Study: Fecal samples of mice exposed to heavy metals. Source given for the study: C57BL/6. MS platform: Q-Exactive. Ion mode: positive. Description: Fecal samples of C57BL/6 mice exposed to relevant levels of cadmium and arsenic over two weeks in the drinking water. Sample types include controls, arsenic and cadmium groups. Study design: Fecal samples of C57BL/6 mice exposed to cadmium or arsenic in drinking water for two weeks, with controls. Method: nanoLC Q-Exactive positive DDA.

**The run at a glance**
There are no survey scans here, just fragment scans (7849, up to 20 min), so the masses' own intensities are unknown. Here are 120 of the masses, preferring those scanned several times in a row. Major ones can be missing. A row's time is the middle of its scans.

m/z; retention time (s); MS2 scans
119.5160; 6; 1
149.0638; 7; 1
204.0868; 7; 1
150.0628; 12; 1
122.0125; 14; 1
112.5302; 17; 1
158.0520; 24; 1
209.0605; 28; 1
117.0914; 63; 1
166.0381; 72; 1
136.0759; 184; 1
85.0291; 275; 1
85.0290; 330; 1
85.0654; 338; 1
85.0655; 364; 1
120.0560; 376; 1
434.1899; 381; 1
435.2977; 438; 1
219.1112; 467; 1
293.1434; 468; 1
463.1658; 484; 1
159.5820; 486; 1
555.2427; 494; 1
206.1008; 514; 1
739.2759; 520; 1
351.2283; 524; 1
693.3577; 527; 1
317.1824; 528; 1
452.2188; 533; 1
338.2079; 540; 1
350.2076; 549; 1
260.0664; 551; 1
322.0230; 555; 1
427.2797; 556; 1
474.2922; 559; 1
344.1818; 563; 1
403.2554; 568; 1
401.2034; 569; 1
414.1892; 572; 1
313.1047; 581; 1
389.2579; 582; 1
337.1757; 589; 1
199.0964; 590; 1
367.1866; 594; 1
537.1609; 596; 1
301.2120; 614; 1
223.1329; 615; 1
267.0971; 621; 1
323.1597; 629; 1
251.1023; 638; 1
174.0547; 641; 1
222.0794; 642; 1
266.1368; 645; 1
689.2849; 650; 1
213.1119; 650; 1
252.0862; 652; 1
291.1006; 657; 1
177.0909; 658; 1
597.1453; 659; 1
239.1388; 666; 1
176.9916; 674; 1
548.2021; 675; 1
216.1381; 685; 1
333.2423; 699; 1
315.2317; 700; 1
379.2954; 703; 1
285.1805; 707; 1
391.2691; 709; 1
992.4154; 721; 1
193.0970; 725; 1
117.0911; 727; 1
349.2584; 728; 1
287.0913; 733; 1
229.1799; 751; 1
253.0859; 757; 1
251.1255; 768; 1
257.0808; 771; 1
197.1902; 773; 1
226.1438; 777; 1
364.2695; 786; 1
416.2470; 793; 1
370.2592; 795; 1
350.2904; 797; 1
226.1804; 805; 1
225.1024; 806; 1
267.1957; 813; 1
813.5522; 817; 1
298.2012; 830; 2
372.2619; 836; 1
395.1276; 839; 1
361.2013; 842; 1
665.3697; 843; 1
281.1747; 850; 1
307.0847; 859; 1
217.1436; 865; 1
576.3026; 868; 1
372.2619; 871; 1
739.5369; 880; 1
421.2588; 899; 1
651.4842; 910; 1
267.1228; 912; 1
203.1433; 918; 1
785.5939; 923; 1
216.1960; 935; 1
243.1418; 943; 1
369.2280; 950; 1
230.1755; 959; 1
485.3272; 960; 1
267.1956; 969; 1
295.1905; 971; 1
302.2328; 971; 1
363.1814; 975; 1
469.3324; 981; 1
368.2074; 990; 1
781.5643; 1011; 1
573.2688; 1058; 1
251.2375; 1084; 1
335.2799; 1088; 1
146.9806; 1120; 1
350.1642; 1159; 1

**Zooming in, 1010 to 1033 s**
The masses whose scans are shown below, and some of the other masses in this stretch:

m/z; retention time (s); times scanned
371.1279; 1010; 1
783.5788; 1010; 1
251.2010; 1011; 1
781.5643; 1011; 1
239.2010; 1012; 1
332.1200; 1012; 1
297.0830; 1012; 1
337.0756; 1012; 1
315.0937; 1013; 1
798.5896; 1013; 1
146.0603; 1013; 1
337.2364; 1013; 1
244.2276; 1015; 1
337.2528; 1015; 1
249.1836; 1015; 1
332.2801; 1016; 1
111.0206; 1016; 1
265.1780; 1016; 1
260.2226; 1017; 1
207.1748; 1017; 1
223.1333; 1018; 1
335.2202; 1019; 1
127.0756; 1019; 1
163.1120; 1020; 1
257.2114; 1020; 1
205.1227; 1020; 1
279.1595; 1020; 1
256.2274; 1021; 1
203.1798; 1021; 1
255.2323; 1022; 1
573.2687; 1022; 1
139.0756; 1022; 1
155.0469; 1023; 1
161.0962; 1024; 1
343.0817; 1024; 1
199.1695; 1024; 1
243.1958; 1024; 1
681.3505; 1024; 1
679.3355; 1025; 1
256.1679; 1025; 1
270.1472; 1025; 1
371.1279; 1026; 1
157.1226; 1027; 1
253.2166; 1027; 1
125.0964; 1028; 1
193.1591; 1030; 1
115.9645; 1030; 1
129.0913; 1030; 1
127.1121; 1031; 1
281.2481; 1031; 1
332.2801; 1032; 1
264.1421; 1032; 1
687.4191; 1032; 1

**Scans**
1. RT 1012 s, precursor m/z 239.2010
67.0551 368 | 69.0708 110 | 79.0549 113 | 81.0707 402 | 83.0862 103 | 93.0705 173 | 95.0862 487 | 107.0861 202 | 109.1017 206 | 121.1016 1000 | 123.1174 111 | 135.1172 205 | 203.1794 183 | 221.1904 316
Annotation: Likely formula C15H26O2 ([M+H]+, ion C15H27O2+). Estimated probability 0.75.
Peak formulas, by exact mass:
- 67.0551 C5H7+
- 69.0708 C5H9+
- 79.0549 C6H7+
- 81.0707 C6H9+
- 83.0862 C6H11+
- 93.0705 C7H9+
- 95.0862 C7H11+
- 107.0861 C8H11+
- 109.1017 C8H13+
- 121.1016 C9H13+
- 123.1174 C9H15+
- 135.1172 C10H15+
- 203.1794 C15H23+ (loss of 2 H2O)
- 221.1904 C15H25O+ (loss of H2O)

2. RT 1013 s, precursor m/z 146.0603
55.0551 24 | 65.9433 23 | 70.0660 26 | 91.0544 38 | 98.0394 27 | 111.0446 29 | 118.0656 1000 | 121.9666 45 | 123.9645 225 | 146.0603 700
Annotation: The ion is C9H8NO+. Estimated probability 1.00.
Peak formulas, by exact mass:
- 118.0656 C8H8N+ (loss of CO)
- 146.0603 C9H8NO+ precursor

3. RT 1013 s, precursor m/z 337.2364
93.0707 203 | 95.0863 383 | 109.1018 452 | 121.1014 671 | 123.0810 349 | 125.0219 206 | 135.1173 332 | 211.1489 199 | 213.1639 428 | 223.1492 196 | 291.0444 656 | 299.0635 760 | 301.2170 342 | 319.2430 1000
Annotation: Mass differences fit 2 H2O to 301.2170. Low-mass fragments fit 135.1173 C10H15+, 123.0810 C8H11O+, 121.1014 C9H13+, 109.1018 C8H13+, 95.0863 C7H11+, 93.0707 C7H9+.

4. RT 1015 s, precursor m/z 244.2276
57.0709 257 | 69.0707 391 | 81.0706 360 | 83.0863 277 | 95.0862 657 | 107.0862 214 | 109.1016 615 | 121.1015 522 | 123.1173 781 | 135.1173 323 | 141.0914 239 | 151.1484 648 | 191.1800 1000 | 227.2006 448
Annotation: The ion is C14H30NO2+. Estimated probability 1.00.
Peak formulas, by exact mass:
- 57.0709 C4H9+
- 69.0707 C5H9+
- 81.0706 C6H9+
- 83.0863 C6H11+
- 95.0862 C7H11+
- 107.0862 C8H11+
- 109.1016 C8H13+
- 121.1015 C9H13+
- 123.1173 C9H15+
- 151.1484 C11H19+
- 191.1800 C14H23+ (loss of 2 H2O + NH3)
- 227.2006 C14H27O2+ (loss of NH3)

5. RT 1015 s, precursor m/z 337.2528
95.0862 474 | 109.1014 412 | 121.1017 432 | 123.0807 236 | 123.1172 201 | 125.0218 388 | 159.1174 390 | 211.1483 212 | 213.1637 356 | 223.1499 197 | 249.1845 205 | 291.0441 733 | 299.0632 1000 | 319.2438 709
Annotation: Ion formula probably C24H33O+. This scan alone may not settle the call. Estimated probability 0.69.
Peak formulas, by exact mass:
- 95.0862 C7H11+
- 109.1014 C8H13+
- 121.1017 C9H13+
- 123.0807 C8H11O+
- 123.1172 C9H15+
- 159.1174 C12H15+
- 211.1483 C16H19+
- 213.1637 C16H21+
- 223.1499 C17H19+
- 319.2438 C24H31+ (loss of H2O)

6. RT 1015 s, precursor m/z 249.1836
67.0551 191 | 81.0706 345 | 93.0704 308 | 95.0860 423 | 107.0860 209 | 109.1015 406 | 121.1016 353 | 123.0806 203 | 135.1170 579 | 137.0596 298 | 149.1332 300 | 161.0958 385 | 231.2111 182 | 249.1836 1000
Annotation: Likely formula C14H26O2 ([M+Na]+, ion C14H26NaO2+). Another ion of the same compound would help confirm this. Estimated probability 0.84.
Peak formulas, by exact mass:
- 67.0551 C5H7+
- 81.0706 C6H9+
- 93.0704 C7H9+
- 95.0860 C7H11+
- 107.0860 C8H11+
- 109.1015 C8H13+
- 121.1016 C9H13+
- 123.0806 C8H11O+
- 135.1170 C10H15+
- 149.1332 C11H17+
- 249.1836 C14H26NaO2+ precursor

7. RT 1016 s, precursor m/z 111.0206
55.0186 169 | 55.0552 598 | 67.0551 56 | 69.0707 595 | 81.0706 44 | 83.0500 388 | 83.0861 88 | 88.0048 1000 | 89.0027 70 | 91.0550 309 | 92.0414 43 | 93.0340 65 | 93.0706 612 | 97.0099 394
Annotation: Low-mass fragments fit 55.0186 C3H3O+.

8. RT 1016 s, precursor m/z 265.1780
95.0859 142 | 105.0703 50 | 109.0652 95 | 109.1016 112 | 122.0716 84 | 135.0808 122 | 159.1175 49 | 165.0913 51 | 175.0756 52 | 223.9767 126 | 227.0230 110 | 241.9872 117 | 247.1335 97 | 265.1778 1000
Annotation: Ion formula probably C14H26NaO3+. Another ion of the same compound would help confirm this. Estimated probability 0.89.
Peak formulas, by exact mass:
- 95.0859 C7H11+
- 105.0703 C8H9+
- 109.0652 C7H9O+
- 109.1016 C8H13+
- 135.0808 C9H11O+
- 159.1175 C12H15+
- 265.1778 C14H26NaO3+ precursor

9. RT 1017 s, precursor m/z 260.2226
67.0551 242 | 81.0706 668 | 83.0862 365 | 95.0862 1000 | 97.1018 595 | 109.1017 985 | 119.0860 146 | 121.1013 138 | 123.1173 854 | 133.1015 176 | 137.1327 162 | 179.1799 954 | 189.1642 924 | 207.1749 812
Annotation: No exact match. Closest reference: Nephrosteranic acid, CCCCCCCCCCCC1OC(=O)C(C)C1C(=O)O ([M+NH4]+ 316.2482), shifted by -56.0262 (-C3H4O). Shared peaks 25, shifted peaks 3. So [M+NH4]+ of C14H26O3. The link is tentative.
Peak formulas, by exact mass:
- 67.0551 C5H7+
- 81.0706 C6H9+
- 83.0862 C6H11+
- 95.0862 C7H11+
- 97.1018 C7H13+
- 109.1017 C8H13+
- 119.0860 C9H11+
- 121.1013 C9H13+
- 123.1173 C9H15+
- 133.1015 C10H13+
- 137.1327 C10H17+
- 179.1799 C13H23+
- 189.1642 C14H21+
- 207.1749 C14H23O+ (loss of 2 H2O + NH3)

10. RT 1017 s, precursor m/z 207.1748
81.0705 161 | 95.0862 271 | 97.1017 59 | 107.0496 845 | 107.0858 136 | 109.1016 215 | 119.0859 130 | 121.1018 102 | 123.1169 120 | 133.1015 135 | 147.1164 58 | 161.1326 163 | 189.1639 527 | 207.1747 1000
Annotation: Elutes with scan 9, and together they fit one molecule, C14H26O3, as [M+NH4]+ there and [M+H-2H2O]+ here. So this ion is probably C14H23O+.
Peak formulas, by exact mass:
- 81.0705 C6H9+
- 95.0862 C7H11+
- 97.1017 C7H13+
- 107.0496 C7H7O+
- 107.0858 C8H11+
- 109.1016 C8H13+ (loss of C6H10O)
- 119.0859 C9H11+ (loss of C5H12O)
- 121.1018 C9H13+ (loss of C5H10O)
- 123.1169 C9H15+ (loss of C5H8O)
- 133.1015 C10H13+ (loss of C4H10O)
- 161.1326 C12H17+ (loss of C2H6O)
- 189.1639 C14H21+ (loss of H2O)
- 207.1747 C14H23O+ precursor

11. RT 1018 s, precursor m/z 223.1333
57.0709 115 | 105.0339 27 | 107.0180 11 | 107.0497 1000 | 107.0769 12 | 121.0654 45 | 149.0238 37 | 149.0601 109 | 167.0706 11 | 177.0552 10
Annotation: Likely formula C13H18O3 ([M+H]+, ion C13H19O3+). Estimated probability 1.00.
Chance of each structure for C13H18O3 [M+H]+:
- 2-methylpropyl 3-(4-hydroxyphenyl)propanoate, CC(C)COC(=O)CCc1ccc(O)cc1: 0.19
- something else: 0.81
Peak formulas, by exact mass:
- 57.0709 C4H9+
- 107.0497 C7H7O+
- 121.0654 C8H9O+
- 149.0601 C9H9O2+ (loss of C4H10O)

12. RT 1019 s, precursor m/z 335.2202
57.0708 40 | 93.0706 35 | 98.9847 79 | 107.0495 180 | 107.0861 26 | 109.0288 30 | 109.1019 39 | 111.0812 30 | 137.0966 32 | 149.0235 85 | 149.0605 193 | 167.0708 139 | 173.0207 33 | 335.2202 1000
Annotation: Ion formula probably C18H32NaO4+. This scan alone may not settle the call. Estimated probability 0.71.
Peak formulas, by exact mass:
- 57.0708 C4H9+
- 93.0706 C7H9+
- 107.0495 C7H7O+
- 107.0861 C8H11+
- 109.0288 C6H5O2+
- 109.1019 C8H13+
- 111.0812 C7H11O+
- 137.0966 C9H13O+
- 149.0605 C9H9O2+
- 167.0708 C9H11O3+
- 335.2202 C18H32NaO4+ precursor

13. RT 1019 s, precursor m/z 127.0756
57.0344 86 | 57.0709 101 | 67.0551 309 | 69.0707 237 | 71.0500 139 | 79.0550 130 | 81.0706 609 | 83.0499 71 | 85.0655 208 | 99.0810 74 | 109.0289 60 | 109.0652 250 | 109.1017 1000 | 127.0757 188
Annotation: Likely formula C7H10O2 ([M+H]+, ion C7H11O2+). Estimated probability 0.88.
Peak formulas, by exact mass:
- 57.0344 C3H5O+ (loss of C4H6O)
- 57.0709 C4H9+ (loss of C3H2O2)
- 67.0551 C5H7+ (loss of C2H4O2)
- 69.0707 C5H9+ (loss of C2H2O2)
- 71.0500 C4H7O+ (loss of C3H4O)
- 79.0550 C6H7+ (loss of CH4O2)
- 81.0706 C6H9+ (loss of CH2O2)
- 83.0499 C5H7O+ (loss of C2H4O)
- 85.0655 C5H9O+ (loss of C2H2O)
- 99.0810 C6H11O+ (loss of CO)
- 109.0652 C7H9O+ (loss of H2O)
- 127.0757 C7H11O2+ precursor

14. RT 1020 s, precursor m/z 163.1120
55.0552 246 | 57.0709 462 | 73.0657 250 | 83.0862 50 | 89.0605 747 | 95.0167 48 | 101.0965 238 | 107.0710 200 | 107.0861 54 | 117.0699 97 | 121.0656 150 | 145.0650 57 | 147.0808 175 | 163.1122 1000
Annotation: The ion is C11H15O+. Estimated probability 0.97.
Peak formulas, by exact mass:
- 55.0552 C4H7+
- 57.0709 C4H9+
- 73.0657 C4H9O+ (loss of C7H6)
- 83.0862 C6H11+ (loss of C5H4O)
- 107.0861 C8H11+ (loss of C3H4O)
- 117.0699 C9H9+ (loss of C2H6O)
- 121.0656 C8H9O+ (loss of C3H6)
- 147.0808 C10H11O+ (loss of CH4)
- 163.1122 C11H15O+ precursor

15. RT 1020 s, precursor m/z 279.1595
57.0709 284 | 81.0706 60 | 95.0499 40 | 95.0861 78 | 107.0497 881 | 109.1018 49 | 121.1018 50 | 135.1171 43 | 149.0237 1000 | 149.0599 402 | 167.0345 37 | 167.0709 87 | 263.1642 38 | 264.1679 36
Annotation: Likely formula C16H22O4 ([M+H]+, ion C16H23O4+). Estimated probability 0.99.
Peak formulas, by exact mass:
- 57.0709 C4H9+
- 81.0706 C6H9+
- 95.0499 C6H7O+
- 95.0861 C7H11+
- 107.0497 C7H7O+
- 109.1018 C8H13+
- 121.1018 C9H13+
- 135.1171 C10H15+
- 149.0237 C8H5O3+
- 149.0599 C9H9O2+
- 167.0709 C9H11O3+

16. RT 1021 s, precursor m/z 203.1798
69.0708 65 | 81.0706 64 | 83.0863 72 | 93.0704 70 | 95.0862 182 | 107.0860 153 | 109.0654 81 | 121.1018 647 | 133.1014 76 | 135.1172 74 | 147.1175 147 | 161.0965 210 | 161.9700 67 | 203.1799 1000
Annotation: The ion is C15H23+. Estimated probability 1.00.
Peak formulas, by exact mass:
- 69.0708 C5H9+
- 81.0706 C6H9+
- 83.0863 C6H11+
- 93.0704 C7H9+
- 95.0862 C7H11+
- 107.0860 C8H11+ (loss of C7H12)
- 121.1018 C9H13+ (loss of C6H10)
- 133.1014 C10H13+ (loss of C5H10)
- 135.1172 C10H15+ (loss of C5H8)
- 147.1175 C11H15+ (loss of C4H8)
- 203.1799 C15H23+ precursor

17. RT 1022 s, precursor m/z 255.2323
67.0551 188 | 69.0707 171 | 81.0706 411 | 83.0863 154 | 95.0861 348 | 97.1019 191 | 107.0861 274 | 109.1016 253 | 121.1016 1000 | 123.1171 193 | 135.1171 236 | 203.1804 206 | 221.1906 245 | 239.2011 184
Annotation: The ion is C16H31O2+. Estimated probability 1.00.
Peak formulas, by exact mass:
- 67.0551 C5H7+
- 69.0707 C5H9+
- 81.0706 C6H9+
- 83.0863 C6H11+
- 95.0861 C7H11+
- 97.1019 C7H13+
- 107.0861 C8H11+
- 109.1016 C8H13+
- 121.1016 C9H13+
- 123.1171 C9H15+
- 135.1171 C10H15+
- 203.1804 C15H23+
- 221.1906 C15H25O+
- 239.2011 C15H27O2+ (loss of CH4)

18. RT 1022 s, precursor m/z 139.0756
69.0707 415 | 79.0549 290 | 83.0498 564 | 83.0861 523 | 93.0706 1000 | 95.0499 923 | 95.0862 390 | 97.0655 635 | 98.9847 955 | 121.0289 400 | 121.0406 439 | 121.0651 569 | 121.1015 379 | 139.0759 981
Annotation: Likely formula C8H10O2 ([M+H]+, ion C8H11O2+). Estimated probability 0.96.
Chance of each structure for C8H10O2 [M+H]+:
- 4-Hydroxyphenylethanol, OCCc1ccc(O)cc1: 0.22
- 4-[(1S)-1-hydroxyethyl]phenol, CC(O)c1ccc(O)cc1: 0.08
- OCC(O)c1ccccc1: 0.04
- Anisyl alcohol, COc1ccc(CO)cc1: 0.04
- something else: 0.62
Peak formulas, by exact mass:
- 69.0707 C5H9+ (loss of C3H2O2)
- 79.0549 C6H7+ (loss of C2H4O2)
- 83.0498 C5H7O+ (loss of C3H4O)
- 83.0861 C6H11+ (loss of C2O2)
- 93.0706 C7H9+ (loss of CH2O2)
- 95.0499 C6H7O+ (loss of C2H4O)
- 95.0862 C7H11+ (loss of CO2)
- 97.0655 C6H9O+ (loss of C2H2O)
- 121.0651 C8H9O+ (loss of H2O)
- 139.0759 C8H11O2+ precursor

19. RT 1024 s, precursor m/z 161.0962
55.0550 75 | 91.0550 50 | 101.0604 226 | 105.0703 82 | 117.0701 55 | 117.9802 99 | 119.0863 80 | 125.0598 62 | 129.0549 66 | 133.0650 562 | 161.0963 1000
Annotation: The ion is C11H13O+. Estimated probability 0.99.
Chance of each structure for C11H14O2 [M+H-H2O]+:
- 3-(4-ethylphenyl)propanoic Acid, CCc1ccc(CCC(=O)O)cc1: 0.11
- Ethyl 3-phenylpropionate, CCOC(=O)CCc1ccccc1: 0.04
- something else: 0.85
Peak formulas, by exact mass:
- 55.0550 C4H7+
- 91.0550 C7H7+ (loss of C4H6O)
- 105.0703 C8H9+ (loss of C3H4O)
- 117.0701 C9H9+ (loss of C2H4O)
- 119.0863 C9H11+ (loss of C2H2O)
- 133.0650 C9H9O+ (loss of C2H4)
- 161.0963 C11H13O+ precursor

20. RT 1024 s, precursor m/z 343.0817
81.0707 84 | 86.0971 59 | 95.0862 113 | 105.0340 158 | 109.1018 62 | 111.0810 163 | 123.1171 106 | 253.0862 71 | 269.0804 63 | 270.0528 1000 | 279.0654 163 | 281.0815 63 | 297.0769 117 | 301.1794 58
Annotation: Likely formula C18H14O7 ([M+H]+, ion C18H15O7+). Estimated probability 0.90.
Peak formulas, by exact mass:
- 81.0707 C6H9+
- 105.0340 C7H5O+
- 253.0862 C16H13O3+ (loss of C2H2O4)
- 270.0528 C15H10O5+•
- 279.0654 C17H11O4+ (loss of CH2O2 + H2O)
- 281.0815 C17H13O4+ (loss of CH2O3)
- 297.0769 C17H13O5+ (loss of CH2O2)

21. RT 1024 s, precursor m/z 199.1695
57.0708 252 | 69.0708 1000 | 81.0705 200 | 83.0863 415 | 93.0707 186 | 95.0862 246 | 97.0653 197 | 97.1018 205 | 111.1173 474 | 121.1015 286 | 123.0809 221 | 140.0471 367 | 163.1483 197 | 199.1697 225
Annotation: The ion is C12H23O2+. Estimated probability 1.00.
Peak formulas, by exact mass:
- 57.0708 C4H9+
- 69.0708 C5H9+
- 81.0705 C6H9+
- 83.0863 C6H11+
- 93.0707 C7H9+
- 95.0862 C7H11+
- 97.0653 C6H9O+
- 97.1018 C7H13+
- 111.1173 C8H15+ (loss of C4H8O2)
- 121.1015 C9H13+
- 163.1483 C12H19+ (loss of 2 H2O)
- 199.1697 C12H23O2+ precursor

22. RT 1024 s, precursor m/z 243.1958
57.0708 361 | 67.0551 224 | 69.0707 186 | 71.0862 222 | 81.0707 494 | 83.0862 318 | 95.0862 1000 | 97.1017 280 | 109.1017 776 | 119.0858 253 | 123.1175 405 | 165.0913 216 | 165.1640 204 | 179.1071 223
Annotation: The ion is C14H27O3+. Estimated probability 1.00.
Chance of each structure for C14H26O3 [M+H]+:
- [(Z)-12-hydroxydodec-9-enyl] acetate, CC(=O)OCCCCCCCCC=CCCO: 0.15
- something else: 0.85
Peak formulas, by exact mass:
- 57.0708 C4H9+
- 67.0551 C5H7+
- 69.0707 C5H9+
- 71.0862 C5H11+
- 81.0707 C6H9+
- 83.0862 C6H11+
- 95.0862 C7H11+
- 97.1017 C7H13+
- 109.1017 C8H13+
- 119.0858 C9H11+
- 123.1175 C9H15+
- 165.1640 C12H21+ (loss of C2H6O3)

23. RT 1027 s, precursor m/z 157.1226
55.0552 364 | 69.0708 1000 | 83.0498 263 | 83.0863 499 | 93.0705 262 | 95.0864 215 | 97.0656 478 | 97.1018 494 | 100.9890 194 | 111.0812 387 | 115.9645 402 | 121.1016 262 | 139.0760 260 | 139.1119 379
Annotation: Likely formula C9H16O2 ([M+H]+, ion C9H17O2+). Estimated probability 0.95. Class: Lactones.
Chance of each structure for C9H16O2 [M+H]+:
- Hept-trans-2-en-1-yl acetate, CCCCC=CCOC(C)=O: 0.04
- hex-2-en-1-yl propanoate, CCCC=CCOC(=O)CC: 0.04
- Delta-nonalactone, CCCCC1CCCC(=O)O1: 0.04
- Allyl hexanoate, C=CCOC(=O)CCCCC: 0.03
- something else: 0.85
Peak formulas, by exact mass:
- 55.0552 C4H7+
- 69.0708 C5H9+ (loss of C4H8O2)
- 83.0498 C5H7O+ (loss of C4H10O)
- 83.0863 C6H11+ (loss of C3H6O2)
- 93.0705 C7H9+
- 95.0864 C7H11+ (loss of C2H6O2)
- 97.0656 C6H9O+ (loss of C3H8O)
- 97.1018 C7H13+ (loss of C2H4O2)
- 111.0812 C7H11O+ (loss of C2H6O)
- 121.1016 C9H13+ (loss of 2 H2O)
- 139.1119 C9H15O+ (loss of H2O)

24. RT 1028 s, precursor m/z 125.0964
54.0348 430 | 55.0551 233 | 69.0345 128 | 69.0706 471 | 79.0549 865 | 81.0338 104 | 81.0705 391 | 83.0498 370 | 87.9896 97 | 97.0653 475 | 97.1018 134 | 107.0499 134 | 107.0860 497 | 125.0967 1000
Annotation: The ion is C8H13O+. Estimated probability 0.99.
Peak formulas, by exact mass:
- 55.0551 C4H7+ (loss of C4H6O)
- 69.0345 C4H5O+ (loss of C4H8)
- 69.0706 C5H9+ (loss of C3H4O)
- 79.0549 C6H7+ (loss of C2H6O)
- 81.0338 C5H5O+ (loss of C3H8)
- 81.0705 C6H9+ (loss of C2H4O)
- 83.0498 C5H7O+ (loss of C3H6)
- 97.0653 C6H9O+ (loss of C2H4)
- 97.1018 C7H13+ (loss of CO)
- 107.0860 C8H11+ (loss of H2O)
- 125.0967 C8H13O+ precursor

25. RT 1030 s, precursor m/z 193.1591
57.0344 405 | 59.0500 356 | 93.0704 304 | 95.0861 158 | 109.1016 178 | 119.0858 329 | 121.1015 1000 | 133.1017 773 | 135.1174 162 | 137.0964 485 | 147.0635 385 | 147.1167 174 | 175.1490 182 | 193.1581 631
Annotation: The ion is C13H21O+. Estimated probability 1.00.
Chance of each structure for C13H20O [M+H]+:
- 1-(2,4-dimethylcyclohex-3-en-1-yl)pent-1-en-3-one, CCC(=O)C=CC1CCC(C)=CC1C: 0.13
- 1-(2,6,6-trimethylcyclohexa-1,3-dien-1-yl)butan-2-one, CCC(=O)CC1=C(C)C=CCC1(C)C: 0.06
- something else: 0.81
Peak formulas, by exact mass:
- 57.0344 C3H5O+
- 59.0500 C3H7O+
- 93.0704 C7H9+
- 95.0861 C7H11+ (loss of C6H10O)
- 109.1016 C8H13+ (loss of C5H8O)
- 119.0858 C9H11+ (loss of C4H10O)
- 121.1015 C9H13+ (loss of C4H8O)
- 133.1017 C10H13+ (loss of C3H8O)
- 135.1174 C10H15+ (loss of C3H6O)
- 137.0964 C9H13O+ (loss of C4H8)
- 147.1167 C11H15+ (loss of C2H6O)
- 175.1490 C13H19+ (loss of H2O)
- 193.1581 C13H21O+ precursor

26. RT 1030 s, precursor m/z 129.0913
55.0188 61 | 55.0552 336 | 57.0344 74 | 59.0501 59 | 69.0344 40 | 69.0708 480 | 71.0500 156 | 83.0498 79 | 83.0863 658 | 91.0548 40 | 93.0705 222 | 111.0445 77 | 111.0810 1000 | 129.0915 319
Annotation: Likely formula C7H12O2 ([M+H]+, ion C7H13O2+). Estimated probability 0.89.
Peak formulas, by exact mass:
- 55.0188 C3H3O+ (loss of C4H10O)
- 55.0552 C4H7+ (loss of C3H6O2)
- 57.0344 C3H5O+ (loss of C4H8O)
- 59.0501 C3H7O+ (loss of C4H6O)
- 69.0708 C5H9+ (loss of C2H4O2)
- 71.0500 C4H7O+ (loss of C3H6O)
- 83.0498 C5H7O+ (loss of C2H6O)
- 83.0863 C6H11+ (loss of CH2O2)
- 93.0705 C7H9+ (loss of 2 H2O)
- 111.0810 C7H11O+ (loss of H2O)
- 129.0915 C7H13O2+ precursor

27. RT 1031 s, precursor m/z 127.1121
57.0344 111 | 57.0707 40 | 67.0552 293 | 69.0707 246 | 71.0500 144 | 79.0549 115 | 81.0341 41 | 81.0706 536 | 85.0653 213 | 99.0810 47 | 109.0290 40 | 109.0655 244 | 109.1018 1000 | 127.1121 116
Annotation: The ion is C8H15O+. Estimated probability 1.00.
Peak formulas, by exact mass:
- 57.0344 C3H5O+ (loss of C5H10)
- 57.0707 C4H9+ (loss of C4H6O)
- 67.0552 C5H7+ (loss of C3H8O)
- 69.0707 C5H9+ (loss of C3H6O)
- 71.0500 C4H7O+ (loss of C4H8)
- 79.0549 C6H7+
- 81.0706 C6H9+ (loss of C2H6O)
- 85.0653 C5H9O+ (loss of C3H6)
- 99.0810 C6H11O+ (loss of C2H4)
- 109.1018 C8H13+ (loss of H2O)
- 127.1121 C8H15O+ precursor

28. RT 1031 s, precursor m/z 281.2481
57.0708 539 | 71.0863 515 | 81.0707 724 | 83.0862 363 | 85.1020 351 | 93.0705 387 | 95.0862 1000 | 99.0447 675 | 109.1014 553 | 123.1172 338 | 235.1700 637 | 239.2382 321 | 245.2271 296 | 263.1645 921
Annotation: The ion is C18H33O2+. Estimated probability 1.00.
Peak formulas, by exact mass:
- 57.0708 C4H9+
- 71.0863 C5H11+
- 81.0707 C6H9+
- 83.0862 C6H11+
- 85.1020 C6H13+
- 93.0705 C7H9+
- 95.0862 C7H11+
- 99.0447 C5H7O2+
- 109.1014 C8H13+
- 123.1172 C9H15+
- 239.2382 C16H31O+ (loss of C2H2O)
- 245.2271 C18H29+ (loss of 2 H2O)

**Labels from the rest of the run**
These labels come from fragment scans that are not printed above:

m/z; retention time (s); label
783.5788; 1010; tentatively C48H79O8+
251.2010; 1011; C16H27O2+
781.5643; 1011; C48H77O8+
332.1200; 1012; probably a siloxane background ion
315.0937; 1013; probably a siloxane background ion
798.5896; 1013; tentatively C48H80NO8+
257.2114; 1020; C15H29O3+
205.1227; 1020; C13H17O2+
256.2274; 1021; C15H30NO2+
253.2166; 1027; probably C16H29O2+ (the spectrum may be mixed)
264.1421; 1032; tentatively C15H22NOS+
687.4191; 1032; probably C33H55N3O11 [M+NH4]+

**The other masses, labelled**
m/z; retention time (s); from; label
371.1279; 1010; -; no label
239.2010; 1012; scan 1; probably C15H26O2 [M+H]+
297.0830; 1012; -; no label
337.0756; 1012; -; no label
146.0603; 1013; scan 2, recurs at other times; C9H8NO+ (perhaps background, or a peak's tail)
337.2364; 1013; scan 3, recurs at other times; no label (perhaps background, or a peak's tail)
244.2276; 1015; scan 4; C14H30NO2+
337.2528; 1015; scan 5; tentatively C24H33O+
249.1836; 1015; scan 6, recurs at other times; probably C14H26O2 [M+Na]+ (perhaps background, or a peak's tail)
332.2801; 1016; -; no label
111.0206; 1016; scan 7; no label
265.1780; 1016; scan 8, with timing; probably [M+Na]+ of the molecule that gives 260.2226 (C14H26O3)
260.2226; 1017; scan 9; probably C14H26O3 [M+NH4]+
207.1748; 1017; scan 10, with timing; probably [M+H-2H2O]+ of the molecule that gives 260.2226 (C14H26O3)
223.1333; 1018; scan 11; probably C13H18O3 [M+H]+
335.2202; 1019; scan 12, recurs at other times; tentatively C18H32NaO4+ (perhaps background, or a peak's tail)
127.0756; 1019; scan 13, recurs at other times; probably C7H10O2 [M+H]+ (perhaps background, or a peak's tail)
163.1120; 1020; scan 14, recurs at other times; C11H15O+ (perhaps background, or a peak's tail)
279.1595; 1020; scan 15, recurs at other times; probably C16H22O4 [M+H]+ (perhaps background, or a peak's tail)
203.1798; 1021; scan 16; C15H23+
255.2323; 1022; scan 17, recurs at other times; C16H31O2+ (perhaps background, or a peak's tail)
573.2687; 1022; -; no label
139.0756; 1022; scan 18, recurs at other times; probably C8H10O2 [M+H]+ (perhaps background, or a peak's tail)
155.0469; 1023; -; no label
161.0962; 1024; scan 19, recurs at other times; C11H13O+ (perhaps background, or a peak's tail)
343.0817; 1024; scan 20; probably C18H14O7 [M+H]+
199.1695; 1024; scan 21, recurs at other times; C12H23O2+ (perhaps background, or a peak's tail)
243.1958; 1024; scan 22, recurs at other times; C14H27O3+ (perhaps background, or a peak's tail)
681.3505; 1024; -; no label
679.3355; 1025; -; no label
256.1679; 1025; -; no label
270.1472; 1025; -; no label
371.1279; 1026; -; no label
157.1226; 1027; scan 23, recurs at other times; probably C9H16O2 [M+H]+ (perhaps background, or a peak's tail)
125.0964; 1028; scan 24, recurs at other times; C8H13O+ (perhaps background, or a peak's tail)
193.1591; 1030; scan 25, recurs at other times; C13H21O+ (perhaps background, or a peak's tail)
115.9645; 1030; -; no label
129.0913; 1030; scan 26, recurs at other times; probably C7H12O2 [M+H]+ (perhaps background, or a peak's tail)
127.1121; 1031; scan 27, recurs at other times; C8H15O+ (perhaps background, or a peak's tail)
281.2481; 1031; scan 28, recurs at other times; C18H33O2+ (perhaps background, or a peak's tail)
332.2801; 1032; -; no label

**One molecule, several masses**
- At 1017 s, 3 masses probably come from one molecule, C14H26O3: 260.2226 [M+NH4]+, 265.1780 [M+Na]+ and 207.1748 [M+H-2H2O]+.